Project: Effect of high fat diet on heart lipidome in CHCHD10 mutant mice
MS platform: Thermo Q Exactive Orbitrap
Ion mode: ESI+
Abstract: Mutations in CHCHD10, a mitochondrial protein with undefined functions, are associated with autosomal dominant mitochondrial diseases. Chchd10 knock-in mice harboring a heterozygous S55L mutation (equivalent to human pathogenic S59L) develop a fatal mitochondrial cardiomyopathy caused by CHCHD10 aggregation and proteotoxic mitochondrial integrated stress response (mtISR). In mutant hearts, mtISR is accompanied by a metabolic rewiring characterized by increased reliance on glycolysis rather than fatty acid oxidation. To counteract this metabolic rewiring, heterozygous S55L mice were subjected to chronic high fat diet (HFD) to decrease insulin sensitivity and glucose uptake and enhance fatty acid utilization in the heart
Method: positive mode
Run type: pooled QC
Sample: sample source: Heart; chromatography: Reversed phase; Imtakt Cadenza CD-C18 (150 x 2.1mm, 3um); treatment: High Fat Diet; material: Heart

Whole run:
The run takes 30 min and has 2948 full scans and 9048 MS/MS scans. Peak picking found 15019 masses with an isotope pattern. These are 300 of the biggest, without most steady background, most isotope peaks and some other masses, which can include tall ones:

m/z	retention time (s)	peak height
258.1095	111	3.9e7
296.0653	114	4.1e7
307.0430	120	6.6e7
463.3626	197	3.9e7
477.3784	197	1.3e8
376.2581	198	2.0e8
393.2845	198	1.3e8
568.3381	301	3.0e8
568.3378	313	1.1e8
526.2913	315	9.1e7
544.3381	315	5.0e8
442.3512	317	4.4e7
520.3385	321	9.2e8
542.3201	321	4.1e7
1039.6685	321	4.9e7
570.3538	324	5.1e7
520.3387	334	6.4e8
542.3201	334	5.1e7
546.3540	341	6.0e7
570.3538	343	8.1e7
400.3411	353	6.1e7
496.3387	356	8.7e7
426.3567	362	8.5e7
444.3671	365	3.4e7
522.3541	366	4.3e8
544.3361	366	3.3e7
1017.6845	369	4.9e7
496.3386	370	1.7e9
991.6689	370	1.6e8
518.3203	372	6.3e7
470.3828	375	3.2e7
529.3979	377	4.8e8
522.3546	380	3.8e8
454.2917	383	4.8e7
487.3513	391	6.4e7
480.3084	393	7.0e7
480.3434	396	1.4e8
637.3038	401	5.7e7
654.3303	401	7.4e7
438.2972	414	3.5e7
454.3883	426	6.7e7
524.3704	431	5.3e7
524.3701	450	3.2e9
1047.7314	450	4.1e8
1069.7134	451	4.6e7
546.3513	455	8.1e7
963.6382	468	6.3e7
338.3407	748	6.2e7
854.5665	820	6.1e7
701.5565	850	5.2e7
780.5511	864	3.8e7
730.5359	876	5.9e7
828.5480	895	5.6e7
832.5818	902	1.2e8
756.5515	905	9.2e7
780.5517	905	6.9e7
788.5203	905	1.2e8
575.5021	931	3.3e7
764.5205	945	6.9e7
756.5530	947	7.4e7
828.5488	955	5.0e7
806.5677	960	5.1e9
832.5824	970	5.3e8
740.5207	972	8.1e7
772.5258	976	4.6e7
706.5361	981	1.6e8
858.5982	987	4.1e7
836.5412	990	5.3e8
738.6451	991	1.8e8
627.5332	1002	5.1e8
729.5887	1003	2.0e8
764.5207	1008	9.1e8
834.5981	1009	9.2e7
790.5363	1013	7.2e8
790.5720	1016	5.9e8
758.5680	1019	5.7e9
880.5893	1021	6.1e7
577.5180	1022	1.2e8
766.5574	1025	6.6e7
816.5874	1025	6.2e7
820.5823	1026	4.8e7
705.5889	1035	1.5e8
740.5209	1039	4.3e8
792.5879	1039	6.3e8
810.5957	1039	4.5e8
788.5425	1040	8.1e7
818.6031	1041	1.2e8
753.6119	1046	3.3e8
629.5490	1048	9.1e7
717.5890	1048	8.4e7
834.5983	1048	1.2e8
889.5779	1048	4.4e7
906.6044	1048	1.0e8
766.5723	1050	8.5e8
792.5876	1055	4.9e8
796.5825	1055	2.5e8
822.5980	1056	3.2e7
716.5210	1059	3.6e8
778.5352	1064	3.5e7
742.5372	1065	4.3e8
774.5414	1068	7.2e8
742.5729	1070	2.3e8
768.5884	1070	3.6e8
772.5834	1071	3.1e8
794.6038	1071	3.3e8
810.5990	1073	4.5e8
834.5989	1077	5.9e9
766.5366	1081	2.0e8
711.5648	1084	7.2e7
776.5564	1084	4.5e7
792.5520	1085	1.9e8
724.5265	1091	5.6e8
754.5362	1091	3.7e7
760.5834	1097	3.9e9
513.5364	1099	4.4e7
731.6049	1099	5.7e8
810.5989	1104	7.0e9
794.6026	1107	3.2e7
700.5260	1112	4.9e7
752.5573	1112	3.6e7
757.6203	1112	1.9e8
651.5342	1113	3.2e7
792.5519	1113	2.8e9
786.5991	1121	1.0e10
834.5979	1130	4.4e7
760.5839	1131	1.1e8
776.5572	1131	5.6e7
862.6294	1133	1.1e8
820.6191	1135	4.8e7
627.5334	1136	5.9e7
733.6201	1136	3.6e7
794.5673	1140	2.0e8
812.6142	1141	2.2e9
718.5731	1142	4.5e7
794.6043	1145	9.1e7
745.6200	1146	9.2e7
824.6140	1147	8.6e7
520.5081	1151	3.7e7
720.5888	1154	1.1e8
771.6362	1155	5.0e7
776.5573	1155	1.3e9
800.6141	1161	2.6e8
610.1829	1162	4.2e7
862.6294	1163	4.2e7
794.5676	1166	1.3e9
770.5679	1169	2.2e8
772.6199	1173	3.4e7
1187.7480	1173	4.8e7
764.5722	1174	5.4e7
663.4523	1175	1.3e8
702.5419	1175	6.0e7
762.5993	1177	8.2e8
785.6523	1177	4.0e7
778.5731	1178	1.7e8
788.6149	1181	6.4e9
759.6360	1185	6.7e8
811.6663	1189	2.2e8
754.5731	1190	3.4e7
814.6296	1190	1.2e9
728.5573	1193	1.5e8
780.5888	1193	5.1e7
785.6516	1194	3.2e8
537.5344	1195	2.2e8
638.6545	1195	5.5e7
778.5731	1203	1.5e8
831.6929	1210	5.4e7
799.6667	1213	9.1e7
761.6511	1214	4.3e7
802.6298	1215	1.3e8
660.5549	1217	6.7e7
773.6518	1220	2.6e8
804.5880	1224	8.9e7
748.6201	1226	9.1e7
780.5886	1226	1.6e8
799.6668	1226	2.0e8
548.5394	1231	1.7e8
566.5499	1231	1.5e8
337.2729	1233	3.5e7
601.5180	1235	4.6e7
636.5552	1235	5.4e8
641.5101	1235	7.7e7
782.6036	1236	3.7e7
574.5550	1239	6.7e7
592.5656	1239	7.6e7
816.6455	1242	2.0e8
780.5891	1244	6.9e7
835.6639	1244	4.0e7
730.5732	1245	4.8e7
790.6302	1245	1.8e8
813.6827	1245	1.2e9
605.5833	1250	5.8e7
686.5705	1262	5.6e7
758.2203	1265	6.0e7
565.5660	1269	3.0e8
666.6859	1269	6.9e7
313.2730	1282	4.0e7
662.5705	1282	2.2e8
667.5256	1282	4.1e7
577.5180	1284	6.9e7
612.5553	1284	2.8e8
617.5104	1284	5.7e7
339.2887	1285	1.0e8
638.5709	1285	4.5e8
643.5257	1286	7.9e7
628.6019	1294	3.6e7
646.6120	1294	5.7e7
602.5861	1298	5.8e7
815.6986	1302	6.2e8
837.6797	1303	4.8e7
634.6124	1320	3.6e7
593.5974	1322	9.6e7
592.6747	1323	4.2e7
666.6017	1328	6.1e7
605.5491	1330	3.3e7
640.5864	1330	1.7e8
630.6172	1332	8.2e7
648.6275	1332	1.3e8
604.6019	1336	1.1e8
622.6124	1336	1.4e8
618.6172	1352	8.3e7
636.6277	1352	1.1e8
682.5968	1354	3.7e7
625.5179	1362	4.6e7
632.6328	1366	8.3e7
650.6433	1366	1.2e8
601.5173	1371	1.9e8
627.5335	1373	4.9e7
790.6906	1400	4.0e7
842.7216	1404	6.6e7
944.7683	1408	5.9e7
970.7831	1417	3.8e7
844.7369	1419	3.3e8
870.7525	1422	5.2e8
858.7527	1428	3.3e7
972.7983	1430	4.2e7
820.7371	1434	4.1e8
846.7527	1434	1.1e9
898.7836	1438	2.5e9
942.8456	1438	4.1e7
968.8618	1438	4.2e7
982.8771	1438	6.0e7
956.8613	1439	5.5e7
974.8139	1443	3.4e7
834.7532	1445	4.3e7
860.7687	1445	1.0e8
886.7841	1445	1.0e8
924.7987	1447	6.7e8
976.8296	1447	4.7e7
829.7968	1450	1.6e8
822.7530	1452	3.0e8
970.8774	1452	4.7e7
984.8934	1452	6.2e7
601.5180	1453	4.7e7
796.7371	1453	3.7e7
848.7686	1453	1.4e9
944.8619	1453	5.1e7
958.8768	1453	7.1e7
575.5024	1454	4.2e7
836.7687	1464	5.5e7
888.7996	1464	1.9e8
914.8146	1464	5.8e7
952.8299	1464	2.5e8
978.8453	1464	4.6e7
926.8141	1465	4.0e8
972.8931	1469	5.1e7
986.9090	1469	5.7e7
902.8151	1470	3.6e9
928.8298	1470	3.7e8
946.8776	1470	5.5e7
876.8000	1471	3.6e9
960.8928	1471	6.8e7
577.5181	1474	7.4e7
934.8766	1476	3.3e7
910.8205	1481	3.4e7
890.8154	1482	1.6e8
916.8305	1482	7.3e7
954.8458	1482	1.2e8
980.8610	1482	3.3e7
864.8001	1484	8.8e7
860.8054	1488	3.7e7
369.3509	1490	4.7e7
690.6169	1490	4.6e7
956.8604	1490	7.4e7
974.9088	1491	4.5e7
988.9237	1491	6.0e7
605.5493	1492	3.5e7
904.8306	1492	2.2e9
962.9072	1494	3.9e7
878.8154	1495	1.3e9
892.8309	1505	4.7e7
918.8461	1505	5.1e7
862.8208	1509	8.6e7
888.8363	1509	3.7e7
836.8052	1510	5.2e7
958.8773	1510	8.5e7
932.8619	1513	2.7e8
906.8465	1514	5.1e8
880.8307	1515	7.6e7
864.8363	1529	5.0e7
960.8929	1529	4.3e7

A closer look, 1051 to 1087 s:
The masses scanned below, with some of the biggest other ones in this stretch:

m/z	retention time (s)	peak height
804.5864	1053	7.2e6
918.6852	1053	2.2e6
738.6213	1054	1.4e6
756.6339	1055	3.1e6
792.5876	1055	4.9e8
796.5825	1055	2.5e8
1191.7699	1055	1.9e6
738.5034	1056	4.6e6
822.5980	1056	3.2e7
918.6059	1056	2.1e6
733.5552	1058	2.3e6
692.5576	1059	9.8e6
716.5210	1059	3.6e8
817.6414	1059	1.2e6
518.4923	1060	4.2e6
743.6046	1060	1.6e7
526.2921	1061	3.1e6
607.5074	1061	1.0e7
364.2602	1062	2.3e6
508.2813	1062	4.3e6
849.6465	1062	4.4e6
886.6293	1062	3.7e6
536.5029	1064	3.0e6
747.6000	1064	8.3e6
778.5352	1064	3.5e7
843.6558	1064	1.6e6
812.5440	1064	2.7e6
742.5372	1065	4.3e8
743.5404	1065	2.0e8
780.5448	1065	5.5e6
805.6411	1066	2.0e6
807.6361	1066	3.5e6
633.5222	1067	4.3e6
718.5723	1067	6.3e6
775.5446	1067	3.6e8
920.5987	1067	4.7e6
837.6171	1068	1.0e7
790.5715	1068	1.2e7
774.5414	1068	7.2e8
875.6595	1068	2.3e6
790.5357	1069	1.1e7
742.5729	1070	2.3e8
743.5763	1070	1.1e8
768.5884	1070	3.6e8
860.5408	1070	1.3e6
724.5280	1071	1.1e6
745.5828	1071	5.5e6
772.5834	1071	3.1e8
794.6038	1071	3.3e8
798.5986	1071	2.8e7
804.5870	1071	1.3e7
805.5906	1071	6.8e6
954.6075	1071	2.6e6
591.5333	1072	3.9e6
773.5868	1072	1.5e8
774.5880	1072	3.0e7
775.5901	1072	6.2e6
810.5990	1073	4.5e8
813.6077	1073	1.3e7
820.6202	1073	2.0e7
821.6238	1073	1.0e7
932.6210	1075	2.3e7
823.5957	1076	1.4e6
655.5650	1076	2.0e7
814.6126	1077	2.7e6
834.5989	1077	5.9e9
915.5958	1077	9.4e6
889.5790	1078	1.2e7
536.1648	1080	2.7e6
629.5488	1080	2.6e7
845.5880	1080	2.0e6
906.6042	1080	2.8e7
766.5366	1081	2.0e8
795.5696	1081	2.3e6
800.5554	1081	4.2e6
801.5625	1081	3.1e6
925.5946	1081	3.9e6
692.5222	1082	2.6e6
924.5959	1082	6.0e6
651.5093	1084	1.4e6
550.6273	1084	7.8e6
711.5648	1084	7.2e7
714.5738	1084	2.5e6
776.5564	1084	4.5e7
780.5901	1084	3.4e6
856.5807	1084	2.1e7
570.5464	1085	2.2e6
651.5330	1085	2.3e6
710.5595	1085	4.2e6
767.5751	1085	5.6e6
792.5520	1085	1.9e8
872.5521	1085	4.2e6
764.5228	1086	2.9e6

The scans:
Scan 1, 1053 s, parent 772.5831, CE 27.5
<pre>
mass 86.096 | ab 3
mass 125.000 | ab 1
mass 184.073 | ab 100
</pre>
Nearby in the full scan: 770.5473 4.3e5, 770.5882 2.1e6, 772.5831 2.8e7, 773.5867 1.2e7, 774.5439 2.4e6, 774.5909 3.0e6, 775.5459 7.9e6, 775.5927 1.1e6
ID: C43H83NO8P+; most likely C43H82NO8P as [M+H]+. No structure assigned. Likely class: Glycerophospholipids.

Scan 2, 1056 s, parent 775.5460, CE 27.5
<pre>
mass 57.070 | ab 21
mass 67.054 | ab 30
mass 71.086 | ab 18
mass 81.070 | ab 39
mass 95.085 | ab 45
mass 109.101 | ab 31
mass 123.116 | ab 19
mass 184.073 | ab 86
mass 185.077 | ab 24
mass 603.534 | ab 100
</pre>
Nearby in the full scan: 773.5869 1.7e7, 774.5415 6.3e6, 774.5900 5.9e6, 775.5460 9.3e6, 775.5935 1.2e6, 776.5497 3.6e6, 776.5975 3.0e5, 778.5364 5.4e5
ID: Small ions: 123.116 C9H15+, 109.101 C8H13+, 95.085 C7H11+, 81.070 C6H9+, 71.086 C5H11+, 67.054 C5H7+, 57.070 C4H9+.

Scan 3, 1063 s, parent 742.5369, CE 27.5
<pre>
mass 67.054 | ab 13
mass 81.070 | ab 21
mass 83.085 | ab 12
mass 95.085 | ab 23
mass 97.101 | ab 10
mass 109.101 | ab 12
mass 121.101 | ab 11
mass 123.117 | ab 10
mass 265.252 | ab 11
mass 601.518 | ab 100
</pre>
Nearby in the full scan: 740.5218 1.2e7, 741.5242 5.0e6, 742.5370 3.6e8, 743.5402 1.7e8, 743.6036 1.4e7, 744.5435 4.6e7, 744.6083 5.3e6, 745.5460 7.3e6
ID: Level 3: PE 36:3 | C41H76NO8P | [M+H]+.
Assigned peaks: m/z 67.054 C5H7+; m/z 81.070 C6H9+; m/z 83.085 C6H11+; m/z 95.085 C7H11+; m/z 97.101 C7H13+; m/z 109.101 C8H13+; m/z 121.101 C9H13+; m/z 123.117 C9H15+; m/z 265.252 C18H33O+; m/z 601.518 C39H69O4+ (loss of C2H8NO4P)

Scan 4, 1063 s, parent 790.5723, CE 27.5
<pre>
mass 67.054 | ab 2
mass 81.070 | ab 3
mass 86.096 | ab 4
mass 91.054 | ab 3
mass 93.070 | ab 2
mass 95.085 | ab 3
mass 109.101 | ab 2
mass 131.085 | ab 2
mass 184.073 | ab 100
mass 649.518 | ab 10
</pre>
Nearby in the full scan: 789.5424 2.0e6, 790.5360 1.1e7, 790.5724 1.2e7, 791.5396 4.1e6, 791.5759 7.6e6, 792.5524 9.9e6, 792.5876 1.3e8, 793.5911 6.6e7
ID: Lipid PC O-38:7 (C46H80NO7P, [M+H]+); chains and positions are not fixed.
Assigned peaks: m/z 86.096 C5H12N+

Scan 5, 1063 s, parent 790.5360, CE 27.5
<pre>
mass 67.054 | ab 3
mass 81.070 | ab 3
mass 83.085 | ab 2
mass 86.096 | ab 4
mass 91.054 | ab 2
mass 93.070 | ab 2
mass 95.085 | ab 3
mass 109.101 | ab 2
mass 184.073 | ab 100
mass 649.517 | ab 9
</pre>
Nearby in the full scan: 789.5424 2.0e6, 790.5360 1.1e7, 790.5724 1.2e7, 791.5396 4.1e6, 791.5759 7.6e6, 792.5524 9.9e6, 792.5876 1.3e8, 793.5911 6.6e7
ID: Ion formula C45H77NO8P+; adduct and structure open. Likely class: Glycerophospholipids.
Assigned peaks: m/z 86.096 C5H12N+; m/z 649.517 C43H69O4+ (loss of C2H8NO4P)

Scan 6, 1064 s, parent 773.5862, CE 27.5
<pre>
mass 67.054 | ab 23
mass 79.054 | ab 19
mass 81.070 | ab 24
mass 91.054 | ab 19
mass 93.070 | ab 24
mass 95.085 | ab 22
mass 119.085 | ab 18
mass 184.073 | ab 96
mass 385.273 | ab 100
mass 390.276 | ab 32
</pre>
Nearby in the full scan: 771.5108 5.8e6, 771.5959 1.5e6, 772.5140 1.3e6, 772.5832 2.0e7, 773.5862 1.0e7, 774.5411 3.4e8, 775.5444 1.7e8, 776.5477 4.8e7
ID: Ion formula probably C43H83NO8P+.

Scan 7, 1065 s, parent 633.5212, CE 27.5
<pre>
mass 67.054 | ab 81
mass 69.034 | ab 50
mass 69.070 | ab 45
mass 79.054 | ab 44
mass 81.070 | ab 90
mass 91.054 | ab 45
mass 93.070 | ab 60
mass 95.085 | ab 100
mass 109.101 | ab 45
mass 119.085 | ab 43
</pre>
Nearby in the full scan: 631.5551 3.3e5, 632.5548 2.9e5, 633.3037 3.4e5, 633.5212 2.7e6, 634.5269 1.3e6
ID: Small ions: 119.085 C9H11+, 109.101 C8H13+, 95.085 C7H11+, 93.070 C7H9+, 91.054 C7H7+, 81.070 C6H9+, 79.054 C6H7+, 69.070 C5H9+, 69.034 C4H5O+, 67.054 C5H7+.

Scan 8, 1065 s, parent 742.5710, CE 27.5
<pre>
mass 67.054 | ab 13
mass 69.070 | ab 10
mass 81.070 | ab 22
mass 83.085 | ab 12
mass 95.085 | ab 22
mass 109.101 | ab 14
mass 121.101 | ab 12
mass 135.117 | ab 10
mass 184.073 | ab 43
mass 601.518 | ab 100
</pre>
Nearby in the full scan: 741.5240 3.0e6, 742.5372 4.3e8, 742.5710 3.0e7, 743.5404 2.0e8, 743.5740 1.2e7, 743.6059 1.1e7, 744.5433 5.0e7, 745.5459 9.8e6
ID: C42H81NO7P+; most likely C42H80NO7P as [M+H]+. No structure assigned. Likely class: Glycerophospholipids. This scan alone may not settle the call. The spectrum may be mixed.
Assigned peaks: m/z 67.054 C5H7+; m/z 69.070 C5H9+; m/z 81.070 C6H9+; m/z 83.085 C6H11+; m/z 95.085 C7H11+; m/z 109.101 C8H13+; m/z 121.101 C9H13+; m/z 135.117 C10H15+; m/z 601.518 C39H69O4+

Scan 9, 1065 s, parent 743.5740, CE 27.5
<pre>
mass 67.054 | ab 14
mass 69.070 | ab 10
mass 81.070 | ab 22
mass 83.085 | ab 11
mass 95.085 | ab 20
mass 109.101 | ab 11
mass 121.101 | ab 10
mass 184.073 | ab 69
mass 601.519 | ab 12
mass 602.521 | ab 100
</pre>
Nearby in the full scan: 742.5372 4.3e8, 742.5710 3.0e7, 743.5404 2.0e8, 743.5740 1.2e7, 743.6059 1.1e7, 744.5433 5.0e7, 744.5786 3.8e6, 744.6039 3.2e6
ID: Small ions: 121.101 C9H13+, 109.101 C8H13+, 95.085 C7H11+, 83.085 C6H11+, 81.070 C6H9+, 69.070 C5H9+, 67.054 C5H7+. The spectrum may be mixed.

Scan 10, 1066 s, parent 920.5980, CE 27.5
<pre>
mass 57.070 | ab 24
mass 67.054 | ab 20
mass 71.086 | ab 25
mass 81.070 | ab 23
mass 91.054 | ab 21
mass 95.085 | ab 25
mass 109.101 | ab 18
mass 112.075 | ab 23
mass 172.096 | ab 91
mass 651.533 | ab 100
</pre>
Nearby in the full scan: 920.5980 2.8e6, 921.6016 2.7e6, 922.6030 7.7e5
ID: Small ions: 172.096 C8H14NO3+, 112.075 C6H10NO+, 109.101 C8H13+, 95.085 C7H11+, 91.054 C7H7+, 81.070 C6H9+, 71.086 C5H11+, 67.054 C5H7+, 57.070 C4H9+.

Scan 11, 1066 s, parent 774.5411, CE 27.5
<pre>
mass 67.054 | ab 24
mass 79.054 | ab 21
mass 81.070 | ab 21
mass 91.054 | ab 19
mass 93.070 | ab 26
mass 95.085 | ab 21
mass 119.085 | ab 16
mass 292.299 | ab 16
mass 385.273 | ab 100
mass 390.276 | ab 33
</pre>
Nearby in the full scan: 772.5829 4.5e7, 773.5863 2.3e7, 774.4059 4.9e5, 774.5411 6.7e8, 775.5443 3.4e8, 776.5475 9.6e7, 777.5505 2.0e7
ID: Tentative: PE O-40:8 (C45H76NO7P, [M+H]+).
Assigned peaks: m/z 91.054 C7H7+; m/z 93.070 C7H9+; m/z 95.085 C7H11+; m/z 119.085 C9H11+; m/z 292.299 C20H38N+; m/z 385.273 C25H37O3+; m/z 390.276 C20H41NO4P+

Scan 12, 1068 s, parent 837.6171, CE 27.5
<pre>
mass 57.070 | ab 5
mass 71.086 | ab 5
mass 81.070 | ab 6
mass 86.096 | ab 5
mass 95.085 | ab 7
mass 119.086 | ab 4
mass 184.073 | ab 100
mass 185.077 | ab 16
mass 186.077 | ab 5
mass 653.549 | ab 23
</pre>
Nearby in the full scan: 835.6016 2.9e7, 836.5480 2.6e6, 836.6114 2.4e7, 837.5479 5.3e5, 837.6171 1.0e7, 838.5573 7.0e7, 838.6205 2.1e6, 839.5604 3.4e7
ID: Small ions: 95.085 C7H11+, 81.070 C6H9+, 71.086 C5H11+, 57.070 C4H9+.

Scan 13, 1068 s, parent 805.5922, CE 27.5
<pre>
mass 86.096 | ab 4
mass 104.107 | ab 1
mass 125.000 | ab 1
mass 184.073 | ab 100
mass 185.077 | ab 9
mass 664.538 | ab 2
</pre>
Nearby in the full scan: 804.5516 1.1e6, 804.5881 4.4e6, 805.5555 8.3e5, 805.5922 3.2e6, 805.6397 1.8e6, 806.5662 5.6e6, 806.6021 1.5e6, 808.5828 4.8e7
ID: Ion formula probably C47H83NO7P+.

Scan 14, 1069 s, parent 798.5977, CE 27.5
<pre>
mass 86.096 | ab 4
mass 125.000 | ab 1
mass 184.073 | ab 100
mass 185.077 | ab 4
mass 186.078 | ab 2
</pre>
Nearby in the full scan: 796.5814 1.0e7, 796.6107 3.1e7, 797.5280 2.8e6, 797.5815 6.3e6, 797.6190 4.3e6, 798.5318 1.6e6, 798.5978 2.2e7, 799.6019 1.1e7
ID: Ion formula C45H85NO8P+; adduct and structure open. Likely class: Glycerophospholipids.

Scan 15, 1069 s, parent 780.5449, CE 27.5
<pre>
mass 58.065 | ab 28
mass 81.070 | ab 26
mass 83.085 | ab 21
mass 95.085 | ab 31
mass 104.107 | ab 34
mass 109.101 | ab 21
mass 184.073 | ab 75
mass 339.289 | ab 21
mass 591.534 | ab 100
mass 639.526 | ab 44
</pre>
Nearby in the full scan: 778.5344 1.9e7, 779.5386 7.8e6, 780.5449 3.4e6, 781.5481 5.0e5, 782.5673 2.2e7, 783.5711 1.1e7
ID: Neutral losses: C2H8NO4P to 639.526. Small ions: 109.101 C8H13+, 104.107 C5H14NO+, 95.085 C7H11+, 83.085 C6H11+, 81.070 C6H9+, 58.065 C3H8N+.

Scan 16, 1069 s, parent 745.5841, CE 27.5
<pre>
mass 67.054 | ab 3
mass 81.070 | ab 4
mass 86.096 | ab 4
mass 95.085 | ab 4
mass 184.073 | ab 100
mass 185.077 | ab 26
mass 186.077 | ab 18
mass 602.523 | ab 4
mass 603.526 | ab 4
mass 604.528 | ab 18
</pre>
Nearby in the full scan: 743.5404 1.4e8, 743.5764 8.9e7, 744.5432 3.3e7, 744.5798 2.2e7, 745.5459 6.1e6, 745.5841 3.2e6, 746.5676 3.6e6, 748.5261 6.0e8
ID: C41H82N2O7P+; most likely C41H81N2O7P as [M+H]+. No structure assigned. The spectrum may be mixed.
Assigned peaks: m/z 86.096 C5H12N+; m/z 604.528 C38H70NO4+

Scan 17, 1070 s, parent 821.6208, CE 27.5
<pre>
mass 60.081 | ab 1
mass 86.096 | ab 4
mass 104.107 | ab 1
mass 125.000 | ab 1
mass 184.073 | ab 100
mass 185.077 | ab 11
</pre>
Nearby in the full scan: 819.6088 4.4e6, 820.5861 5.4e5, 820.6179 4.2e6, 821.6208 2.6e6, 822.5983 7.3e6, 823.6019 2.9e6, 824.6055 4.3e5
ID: Likely the lipid PC O-40:6 (C48H86NO7P, [M+H]+). The selected precursor is its M+1 isotope peak.

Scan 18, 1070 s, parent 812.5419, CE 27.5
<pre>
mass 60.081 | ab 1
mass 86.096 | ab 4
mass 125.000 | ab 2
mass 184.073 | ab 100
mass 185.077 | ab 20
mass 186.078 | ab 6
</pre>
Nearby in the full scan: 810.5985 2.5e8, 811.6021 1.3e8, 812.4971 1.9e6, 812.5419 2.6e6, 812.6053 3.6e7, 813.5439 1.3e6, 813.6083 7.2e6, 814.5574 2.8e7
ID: Ion formula C44H79NO10P+; adduct and structure open. Likely class: Glycerophospholipids.
Assigned peaks: m/z 86.096 C5H12N+

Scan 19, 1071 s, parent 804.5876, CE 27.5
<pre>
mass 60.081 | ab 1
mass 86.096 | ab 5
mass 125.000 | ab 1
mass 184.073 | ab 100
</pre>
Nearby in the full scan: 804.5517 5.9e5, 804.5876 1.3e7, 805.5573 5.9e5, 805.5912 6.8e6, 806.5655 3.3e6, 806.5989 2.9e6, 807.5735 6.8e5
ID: C47H83NO7P+; most likely C47H82NO7P as [M+H]+. No structure assigned. Likely class: Glycerophospholipids.
Assigned peaks: m/z 86.096 C5H12N+

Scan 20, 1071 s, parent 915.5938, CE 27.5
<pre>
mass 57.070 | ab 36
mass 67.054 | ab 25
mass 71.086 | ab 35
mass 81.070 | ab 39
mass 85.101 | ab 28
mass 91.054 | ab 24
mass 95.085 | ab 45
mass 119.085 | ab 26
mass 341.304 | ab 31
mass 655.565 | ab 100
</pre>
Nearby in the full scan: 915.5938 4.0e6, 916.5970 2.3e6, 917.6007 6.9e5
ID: A weak lead: PI 40:4, C49H87O13P, [M+H]+. Another ion of the same compound would help confirm this.
Assigned peaks: m/z 57.070 C4H9+; m/z 67.054 C5H7+; m/z 71.086 C5H11+; m/z 81.070 C6H9+; m/z 85.101 C6H13+; m/z 91.054 C7H7+; m/z 95.085 C7H11+; m/z 119.085 C9H11+; m/z 341.304 C21H41O3+; m/z 655.565 C43H75O4+

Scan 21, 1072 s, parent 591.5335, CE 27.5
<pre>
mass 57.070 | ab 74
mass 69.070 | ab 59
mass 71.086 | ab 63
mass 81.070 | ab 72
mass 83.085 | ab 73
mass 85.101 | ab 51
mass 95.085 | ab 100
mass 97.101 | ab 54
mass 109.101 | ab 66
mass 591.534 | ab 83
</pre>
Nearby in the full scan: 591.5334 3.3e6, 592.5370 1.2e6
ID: Ion formula C38H71O4+; adduct and structure open. Likely class: Glycerolipids.
Assigned peaks: m/z 57.070 C4H9+; m/z 69.070 C5H9+; m/z 71.086 C5H11+; m/z 81.070 C6H9+; m/z 83.085 C6H11+; m/z 85.101 C6H13+; m/z 95.085 C7H11+; m/z 97.101 C7H13+; m/z 109.101 C8H13+; m/z 591.534 C38H71O4+ precursor

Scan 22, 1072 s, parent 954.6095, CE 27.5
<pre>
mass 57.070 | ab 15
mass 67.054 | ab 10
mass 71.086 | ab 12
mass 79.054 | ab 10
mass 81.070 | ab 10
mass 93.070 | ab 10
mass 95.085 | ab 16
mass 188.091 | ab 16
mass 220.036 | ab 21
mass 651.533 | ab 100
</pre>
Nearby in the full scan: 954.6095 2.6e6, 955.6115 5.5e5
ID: [M+H]+ of C51H88NO13P; a weak lead is CCC=CCC=CCC=CCC=CCC=CCC=CCCC(=O)OC(COC(=O)CCCCCCCCCCCCCCCCC)COP(=O)(O)OCCNCC1(O)OCC(O)C(O)C1O or something close to it. Likely class: Glycerophospholipids.
Assigned peaks: m/z 57.070 C4H9+; m/z 67.054 C5H7+; m/z 71.086 C5H11+; m/z 79.054 C6H7+; m/z 81.070 C6H9+; m/z 93.070 C7H9+; m/z 95.085 C7H11+; m/z 188.091 C8H14NO4+; m/z 220.036 C7H11NO5P+

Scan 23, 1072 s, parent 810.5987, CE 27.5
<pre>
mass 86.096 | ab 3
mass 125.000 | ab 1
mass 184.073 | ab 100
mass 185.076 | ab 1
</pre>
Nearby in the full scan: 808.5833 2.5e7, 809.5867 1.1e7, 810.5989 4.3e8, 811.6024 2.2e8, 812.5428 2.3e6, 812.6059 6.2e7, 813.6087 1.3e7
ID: Lipid PC 38:4 (C46H84NO8P, [M+H]+); chains and positions are not fixed.

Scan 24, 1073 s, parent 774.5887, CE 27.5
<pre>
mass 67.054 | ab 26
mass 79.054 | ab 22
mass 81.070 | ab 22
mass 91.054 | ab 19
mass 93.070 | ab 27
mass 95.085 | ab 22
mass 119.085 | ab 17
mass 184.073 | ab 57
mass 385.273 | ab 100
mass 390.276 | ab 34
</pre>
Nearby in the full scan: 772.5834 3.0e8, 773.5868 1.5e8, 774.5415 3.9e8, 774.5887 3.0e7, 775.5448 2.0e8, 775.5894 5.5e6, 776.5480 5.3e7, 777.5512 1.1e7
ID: Small ions: 119.085 C9H11+, 95.085 C7H11+, 93.070 C7H9+, 91.054 C7H7+, 81.070 C6H9+, 79.054 C6H7+, 67.054 C5H7+. The spectrum may be mixed.

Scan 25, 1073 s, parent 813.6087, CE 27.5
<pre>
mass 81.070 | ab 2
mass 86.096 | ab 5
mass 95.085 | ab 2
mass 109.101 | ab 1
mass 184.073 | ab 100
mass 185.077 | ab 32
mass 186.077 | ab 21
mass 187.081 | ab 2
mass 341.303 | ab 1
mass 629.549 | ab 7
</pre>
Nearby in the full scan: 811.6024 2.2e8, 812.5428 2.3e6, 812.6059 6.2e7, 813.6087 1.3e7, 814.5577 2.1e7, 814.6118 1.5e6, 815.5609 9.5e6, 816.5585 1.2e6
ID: Ion formula probably C45H86N2O8P+. Another ion of the same compound would help confirm this.
Assigned peaks: m/z 86.096 C5H12N+; m/z 629.549 C41H73O4+ (loss of C4H13N2O4P)

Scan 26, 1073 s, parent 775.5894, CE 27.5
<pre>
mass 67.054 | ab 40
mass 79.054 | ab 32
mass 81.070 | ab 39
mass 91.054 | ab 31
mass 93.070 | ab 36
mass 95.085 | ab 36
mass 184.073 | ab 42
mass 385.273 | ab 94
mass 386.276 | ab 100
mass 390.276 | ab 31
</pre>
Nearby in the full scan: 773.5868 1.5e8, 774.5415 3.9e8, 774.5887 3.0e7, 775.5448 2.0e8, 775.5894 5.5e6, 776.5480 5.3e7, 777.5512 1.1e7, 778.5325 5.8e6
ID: Small ions: 95.085 C7H11+, 93.070 C7H9+, 91.054 C7H7+, 81.070 C6H9+, 79.054 C6H7+, 67.054 C5H7+. The spectrum may be mixed.

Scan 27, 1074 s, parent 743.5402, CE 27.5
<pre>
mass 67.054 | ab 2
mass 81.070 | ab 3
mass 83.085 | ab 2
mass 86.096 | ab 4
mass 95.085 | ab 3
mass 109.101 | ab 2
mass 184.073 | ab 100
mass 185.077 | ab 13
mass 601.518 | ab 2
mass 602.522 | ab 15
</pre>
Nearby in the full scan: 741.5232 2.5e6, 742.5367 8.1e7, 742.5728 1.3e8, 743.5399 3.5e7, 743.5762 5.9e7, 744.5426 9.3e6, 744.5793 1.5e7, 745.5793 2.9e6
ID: Ion formula C41H77NO8P+; adduct and structure open. Likely class: Glycerophospholipids. The selected precursor is its M+1 isotope peak. The spectrum may be mixed.

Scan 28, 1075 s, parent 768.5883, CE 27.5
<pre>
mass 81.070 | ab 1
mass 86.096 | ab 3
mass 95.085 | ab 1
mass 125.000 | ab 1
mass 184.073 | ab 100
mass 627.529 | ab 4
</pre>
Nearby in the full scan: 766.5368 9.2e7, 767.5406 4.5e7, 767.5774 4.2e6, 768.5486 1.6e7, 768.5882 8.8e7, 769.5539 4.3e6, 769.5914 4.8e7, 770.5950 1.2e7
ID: [M+H]+ of PC O-36:4, C44H82NO7P (rule-based lipid annotation).

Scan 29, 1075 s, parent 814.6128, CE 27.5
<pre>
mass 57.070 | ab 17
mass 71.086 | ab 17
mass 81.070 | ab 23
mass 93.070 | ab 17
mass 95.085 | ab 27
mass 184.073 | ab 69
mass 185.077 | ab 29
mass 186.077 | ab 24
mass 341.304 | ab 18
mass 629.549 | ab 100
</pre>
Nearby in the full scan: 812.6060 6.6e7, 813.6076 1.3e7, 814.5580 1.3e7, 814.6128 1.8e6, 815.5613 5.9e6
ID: Small ions: 95.085 C7H11+, 93.070 C7H9+, 81.070 C6H9+, 71.086 C5H11+, 57.070 C4H9+. The spectrum may be mixed.

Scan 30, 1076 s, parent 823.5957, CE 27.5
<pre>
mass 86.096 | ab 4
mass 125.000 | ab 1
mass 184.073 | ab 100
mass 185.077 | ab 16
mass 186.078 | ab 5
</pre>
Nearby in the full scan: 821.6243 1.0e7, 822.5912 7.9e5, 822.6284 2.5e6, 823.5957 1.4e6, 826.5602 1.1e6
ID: Likely the lipid PC 38:6 (C46H80NO8P, [M+NH4]+).
Assigned peaks: m/z 86.096 C5H12N+

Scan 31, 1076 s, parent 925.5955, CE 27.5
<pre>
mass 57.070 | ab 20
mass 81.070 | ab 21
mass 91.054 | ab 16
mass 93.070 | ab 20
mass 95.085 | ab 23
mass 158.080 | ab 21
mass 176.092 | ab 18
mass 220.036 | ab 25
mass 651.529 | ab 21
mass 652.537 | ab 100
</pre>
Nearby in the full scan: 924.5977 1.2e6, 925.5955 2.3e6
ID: Small ions: 95.085 C7H11+, 93.070 C7H9+, 91.054 C7H7+, 81.070 C6H9+, 57.070 C4H9+.

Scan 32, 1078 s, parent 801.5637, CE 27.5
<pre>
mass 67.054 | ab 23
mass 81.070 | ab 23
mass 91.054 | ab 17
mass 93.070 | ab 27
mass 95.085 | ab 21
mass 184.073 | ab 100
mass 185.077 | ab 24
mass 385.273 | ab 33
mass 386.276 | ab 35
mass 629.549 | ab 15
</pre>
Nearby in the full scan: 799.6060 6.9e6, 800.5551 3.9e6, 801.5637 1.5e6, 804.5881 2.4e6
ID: Small ions: 95.085 C7H11+, 93.070 C7H9+, 91.054 C7H7+, 81.070 C6H9+, 67.054 C5H7+.

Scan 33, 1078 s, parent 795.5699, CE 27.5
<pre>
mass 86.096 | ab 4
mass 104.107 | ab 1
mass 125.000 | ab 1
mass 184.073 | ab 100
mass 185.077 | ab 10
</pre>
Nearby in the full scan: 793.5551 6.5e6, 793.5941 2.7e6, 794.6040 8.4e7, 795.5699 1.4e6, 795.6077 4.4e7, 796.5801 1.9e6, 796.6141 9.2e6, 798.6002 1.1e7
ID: Ion formula probably C45H81NO8P+. The spectrum may be mixed.

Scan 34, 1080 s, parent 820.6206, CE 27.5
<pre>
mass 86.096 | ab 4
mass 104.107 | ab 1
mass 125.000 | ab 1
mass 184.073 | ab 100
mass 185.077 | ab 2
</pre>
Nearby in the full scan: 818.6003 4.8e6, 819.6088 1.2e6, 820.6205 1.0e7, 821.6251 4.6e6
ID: Level 3: PC O-40:6 | C48H86NO7P | [M+H]+.
Assigned peaks: m/z 86.096 C5H12N+

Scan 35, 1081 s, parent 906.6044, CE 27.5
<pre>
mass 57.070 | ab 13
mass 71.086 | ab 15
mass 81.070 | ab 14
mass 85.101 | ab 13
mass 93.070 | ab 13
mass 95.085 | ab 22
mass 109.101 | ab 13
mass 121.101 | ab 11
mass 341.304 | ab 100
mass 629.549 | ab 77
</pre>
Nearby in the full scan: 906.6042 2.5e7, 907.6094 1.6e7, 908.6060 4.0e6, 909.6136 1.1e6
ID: Lipid: PI 38:3 (C47H85O13P, [M+NH4]+).
Assigned peaks: m/z 57.070 C4H9+; m/z 71.086 C5H11+; m/z 81.070 C6H9+; m/z 85.101 C6H13+; m/z 93.070 C7H9+; m/z 95.085 C7H11+; m/z 109.101 C8H13+; m/z 121.101 C9H13+; m/z 341.304 C21H41O3+; m/z 629.549 C41H73O4+

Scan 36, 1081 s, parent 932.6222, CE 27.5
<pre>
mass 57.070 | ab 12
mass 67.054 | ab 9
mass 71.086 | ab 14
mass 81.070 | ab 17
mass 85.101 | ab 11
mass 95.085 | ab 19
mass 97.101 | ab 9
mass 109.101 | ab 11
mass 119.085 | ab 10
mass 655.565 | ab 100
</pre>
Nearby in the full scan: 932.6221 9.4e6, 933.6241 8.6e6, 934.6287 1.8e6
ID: Comes out with scan 20, and together they fit one molecule, C49H87O13P, as [M+H]+ there and [M+NH4]+ here. phosphatidylinositol; PI 40:4; C49H87O13P; [M+NH4]+.
Assigned peaks: m/z 57.070 C4H9+; m/z 67.054 C5H7+; m/z 71.086 C5H11+; m/z 81.070 C6H9+; m/z 85.101 C6H13+; m/z 95.085 C7H11+; m/z 97.101 C7H13+; m/z 109.101 C8H13+; m/z 119.085 C9H11+; m/z 655.565 C43H75O4+

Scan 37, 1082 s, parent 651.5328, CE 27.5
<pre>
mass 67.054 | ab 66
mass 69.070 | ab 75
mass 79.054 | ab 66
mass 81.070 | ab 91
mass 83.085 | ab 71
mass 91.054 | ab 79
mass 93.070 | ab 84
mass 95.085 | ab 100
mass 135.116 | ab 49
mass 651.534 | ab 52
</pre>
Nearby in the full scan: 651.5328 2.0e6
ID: Small ions: 135.116 C10H15+, 95.085 C7H11+, 93.070 C7H9+, 91.054 C7H7+, 83.085 C6H11+, 81.070 C6H9+, 79.054 C6H7+, 69.070 C5H9+, 67.054 C5H7+.

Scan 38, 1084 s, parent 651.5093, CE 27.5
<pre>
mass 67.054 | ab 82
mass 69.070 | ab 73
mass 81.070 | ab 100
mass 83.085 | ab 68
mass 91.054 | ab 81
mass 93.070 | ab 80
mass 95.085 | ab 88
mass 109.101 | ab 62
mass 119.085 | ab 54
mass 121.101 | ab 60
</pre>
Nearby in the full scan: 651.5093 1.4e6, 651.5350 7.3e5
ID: Ranked ion formulas (unconfirmed): C39H72O5P+, score 0.27; C41H67N2O4+, score 0.09. Small ions: 121.101 C9H13+, 119.085 C9H11+, 109.101 C8H13+, 95.085 C7H11+, 93.070 C7H9+, 91.054 C7H7+, 83.085 C6H11+, 81.070 C6H9+, 69.070 C5H9+, 67.054 C5H7+.

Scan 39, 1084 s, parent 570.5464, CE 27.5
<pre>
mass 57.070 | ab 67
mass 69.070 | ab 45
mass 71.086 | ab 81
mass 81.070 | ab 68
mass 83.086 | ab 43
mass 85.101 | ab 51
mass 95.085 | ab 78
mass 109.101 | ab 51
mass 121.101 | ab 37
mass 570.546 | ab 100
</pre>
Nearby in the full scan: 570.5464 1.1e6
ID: Small ions: 121.101 C9H13+, 109.101 C8H13+, 95.085 C7H11+, 85.101 C6H13+, 83.086 C6H11+, 81.070 C6H9+, 71.086 C5H11+, 69.070 C5H9+, 57.070 C4H9+.

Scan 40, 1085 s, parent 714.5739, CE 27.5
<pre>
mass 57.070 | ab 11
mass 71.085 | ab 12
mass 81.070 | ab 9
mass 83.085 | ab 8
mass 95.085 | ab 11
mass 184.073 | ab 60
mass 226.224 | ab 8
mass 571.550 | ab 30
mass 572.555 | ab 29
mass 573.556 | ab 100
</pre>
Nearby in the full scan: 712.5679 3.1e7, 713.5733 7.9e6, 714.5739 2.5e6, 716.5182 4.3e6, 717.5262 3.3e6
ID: Neutral losses: C2H8NO4P to 573.556. Small ions: 95.085 C7H11+, 83.085 C6H11+, 81.070 C6H9+, 71.085 C5H11+, 57.070 C4H9+.

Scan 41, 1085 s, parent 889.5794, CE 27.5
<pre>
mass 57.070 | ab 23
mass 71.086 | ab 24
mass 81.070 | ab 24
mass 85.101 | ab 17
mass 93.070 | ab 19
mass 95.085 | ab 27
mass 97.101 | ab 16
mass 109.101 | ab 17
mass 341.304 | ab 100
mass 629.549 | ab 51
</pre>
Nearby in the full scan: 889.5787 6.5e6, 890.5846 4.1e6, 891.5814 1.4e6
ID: Comes out with scan 35, and together they fit one molecule, C47H85O13P, as [M+NH4]+ there and [M+H]+ here. A weak lead: PI 38:3, C47H85O13P, [M+H]+.
Assigned peaks: m/z 57.070 C4H9+; m/z 71.086 C5H11+; m/z 81.070 C6H9+; m/z 85.101 C6H13+; m/z 93.070 C7H9+; m/z 95.085 C7H11+; m/z 97.101 C7H13+; m/z 109.101 C8H13+; m/z 341.304 C21H41O3+; m/z 629.549 C41H73O4+

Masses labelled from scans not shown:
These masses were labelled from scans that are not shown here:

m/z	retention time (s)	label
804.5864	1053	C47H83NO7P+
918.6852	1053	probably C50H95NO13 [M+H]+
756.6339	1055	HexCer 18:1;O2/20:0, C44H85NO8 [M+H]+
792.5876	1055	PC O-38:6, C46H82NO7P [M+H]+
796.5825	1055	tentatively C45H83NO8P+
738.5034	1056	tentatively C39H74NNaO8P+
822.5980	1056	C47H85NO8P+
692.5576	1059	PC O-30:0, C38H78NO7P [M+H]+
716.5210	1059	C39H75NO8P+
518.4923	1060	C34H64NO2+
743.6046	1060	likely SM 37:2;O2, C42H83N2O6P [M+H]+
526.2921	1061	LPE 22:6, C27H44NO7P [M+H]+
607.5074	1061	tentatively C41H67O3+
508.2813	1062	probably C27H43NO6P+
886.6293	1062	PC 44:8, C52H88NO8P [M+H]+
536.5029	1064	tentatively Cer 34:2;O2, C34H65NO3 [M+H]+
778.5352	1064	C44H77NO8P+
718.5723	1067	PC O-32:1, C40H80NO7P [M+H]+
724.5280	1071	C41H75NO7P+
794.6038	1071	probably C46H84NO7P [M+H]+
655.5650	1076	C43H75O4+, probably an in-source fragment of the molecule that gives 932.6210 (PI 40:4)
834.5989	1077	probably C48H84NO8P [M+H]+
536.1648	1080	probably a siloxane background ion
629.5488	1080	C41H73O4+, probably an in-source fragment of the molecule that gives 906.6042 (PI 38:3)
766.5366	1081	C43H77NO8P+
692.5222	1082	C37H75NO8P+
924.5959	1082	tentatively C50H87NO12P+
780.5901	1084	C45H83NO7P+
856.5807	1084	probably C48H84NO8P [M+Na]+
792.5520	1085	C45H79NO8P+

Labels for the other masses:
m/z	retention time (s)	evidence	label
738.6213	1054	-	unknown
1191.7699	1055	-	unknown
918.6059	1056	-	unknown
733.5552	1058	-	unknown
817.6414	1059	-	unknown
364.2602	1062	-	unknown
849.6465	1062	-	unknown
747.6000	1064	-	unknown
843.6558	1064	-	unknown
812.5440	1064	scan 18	C44H79NO10P+
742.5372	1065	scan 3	PE 36:3, C41H76NO8P [M+H]+
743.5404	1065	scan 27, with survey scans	probably an isotope peak of 742.5372
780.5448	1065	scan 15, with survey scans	probably an isotope peak of 778.5352
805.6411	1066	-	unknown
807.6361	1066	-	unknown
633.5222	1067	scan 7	unknown
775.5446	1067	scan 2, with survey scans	probably an isotope peak of 774.5414
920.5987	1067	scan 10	unknown
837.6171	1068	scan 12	unknown
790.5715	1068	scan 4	PC O-38:7, C46H80NO7P [M+H]+
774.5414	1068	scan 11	tentatively PE O-40:8 or an isomer, C45H76NO7P [M+H]+
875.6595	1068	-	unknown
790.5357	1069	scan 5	C45H77NO8P+
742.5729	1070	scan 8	probably C42H80NO7P [M+H]+ (the spectrum may be mixed)
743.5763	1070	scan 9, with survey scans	probably an isotope peak of 742.5729
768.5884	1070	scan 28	PC O-36:4, C44H82NO7P [M+H]+
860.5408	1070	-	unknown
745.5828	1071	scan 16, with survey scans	probably an isotope peak of 742.5729, and not the ion that its scan alone suggests
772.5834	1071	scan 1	probably C43H82NO8P [M+H]+
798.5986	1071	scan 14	C45H85NO8P+
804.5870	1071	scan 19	probably C47H82NO7P [M+H]+
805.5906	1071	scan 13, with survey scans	probably an isotope peak of 804.5870
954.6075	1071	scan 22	tentatively CCC=CCC=CCC=CCC=CCC=CCC=CCCC(=O)OC(COC(=O)CCCCCCCCCCCCCCCCC)COP(=O)(O)OCCNCC1(O)OCC(O)C(O)C1O or an isomer, C51H88NO13P [M+H]+
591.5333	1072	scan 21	C38H71O4+
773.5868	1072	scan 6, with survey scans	probably an isotope peak of 772.5834
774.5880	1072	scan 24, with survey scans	probably an isotope peak of 772.5834
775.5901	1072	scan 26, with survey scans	probably an isotope peak of 772.5834
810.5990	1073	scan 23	PC 38:4, C46H84NO8P [M+H]+
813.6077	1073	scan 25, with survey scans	probably an isotope peak of 810.5990, and not the ion that its scan alone suggests
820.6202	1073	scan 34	PC O-40:6, C48H86NO7P [M+H]+
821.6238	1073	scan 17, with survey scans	probably an isotope peak of 820.6202
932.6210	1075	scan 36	PI 40:4, C49H87O13P [M+NH4]+
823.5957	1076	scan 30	likely PC 38:6, C46H80NO8P [M+NH4]+
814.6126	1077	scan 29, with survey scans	probably an isotope peak of 810.5990
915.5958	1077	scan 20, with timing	probably [M+H]+ of the molecule that gives 932.6210 (PI 40:4)
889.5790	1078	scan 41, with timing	probably [M+H]+ of the molecule that gives 906.6042 (PI 38:3)
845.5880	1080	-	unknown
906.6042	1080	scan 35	PI 38:3, C47H85O13P [M+NH4]+
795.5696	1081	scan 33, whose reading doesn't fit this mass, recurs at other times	unknown (perhaps background, or a peak's tail)
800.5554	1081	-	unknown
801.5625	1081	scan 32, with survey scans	probably an isotope peak of 800.5554
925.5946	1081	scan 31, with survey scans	probably an isotope peak of 924.5959
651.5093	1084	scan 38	unknown
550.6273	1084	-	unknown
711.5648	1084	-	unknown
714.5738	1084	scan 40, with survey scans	probably an isotope peak of 711.5648
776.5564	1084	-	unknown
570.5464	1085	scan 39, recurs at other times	unknown (perhaps background, or a peak's tail)
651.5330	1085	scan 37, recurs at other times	unknown (perhaps background, or a peak's tail)
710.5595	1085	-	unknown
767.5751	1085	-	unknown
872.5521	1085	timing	probably [M+K]+ of the molecule that gives 856.5807 (C48H84NO8P)
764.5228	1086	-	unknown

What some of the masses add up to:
- At 1075 s, 3 masses probably come from one molecule, PI 40:4 (C49H87O13P): 932.6210 [M+NH4]+, 915.5958 [M+H]+ and 655.5650 fragment.
- At 1080 s, 3 masses probably come from one molecule, PI 38:3 (C47H85O13P): 906.6042 [M+NH4]+, 889.5790 [M+H]+ and 629.5488 fragment.
- At 1084 s, 2 masses probably come from one molecule, C48H84NO8P: 856.5807 [M+Na]+ and 872.5521 [M+K]+.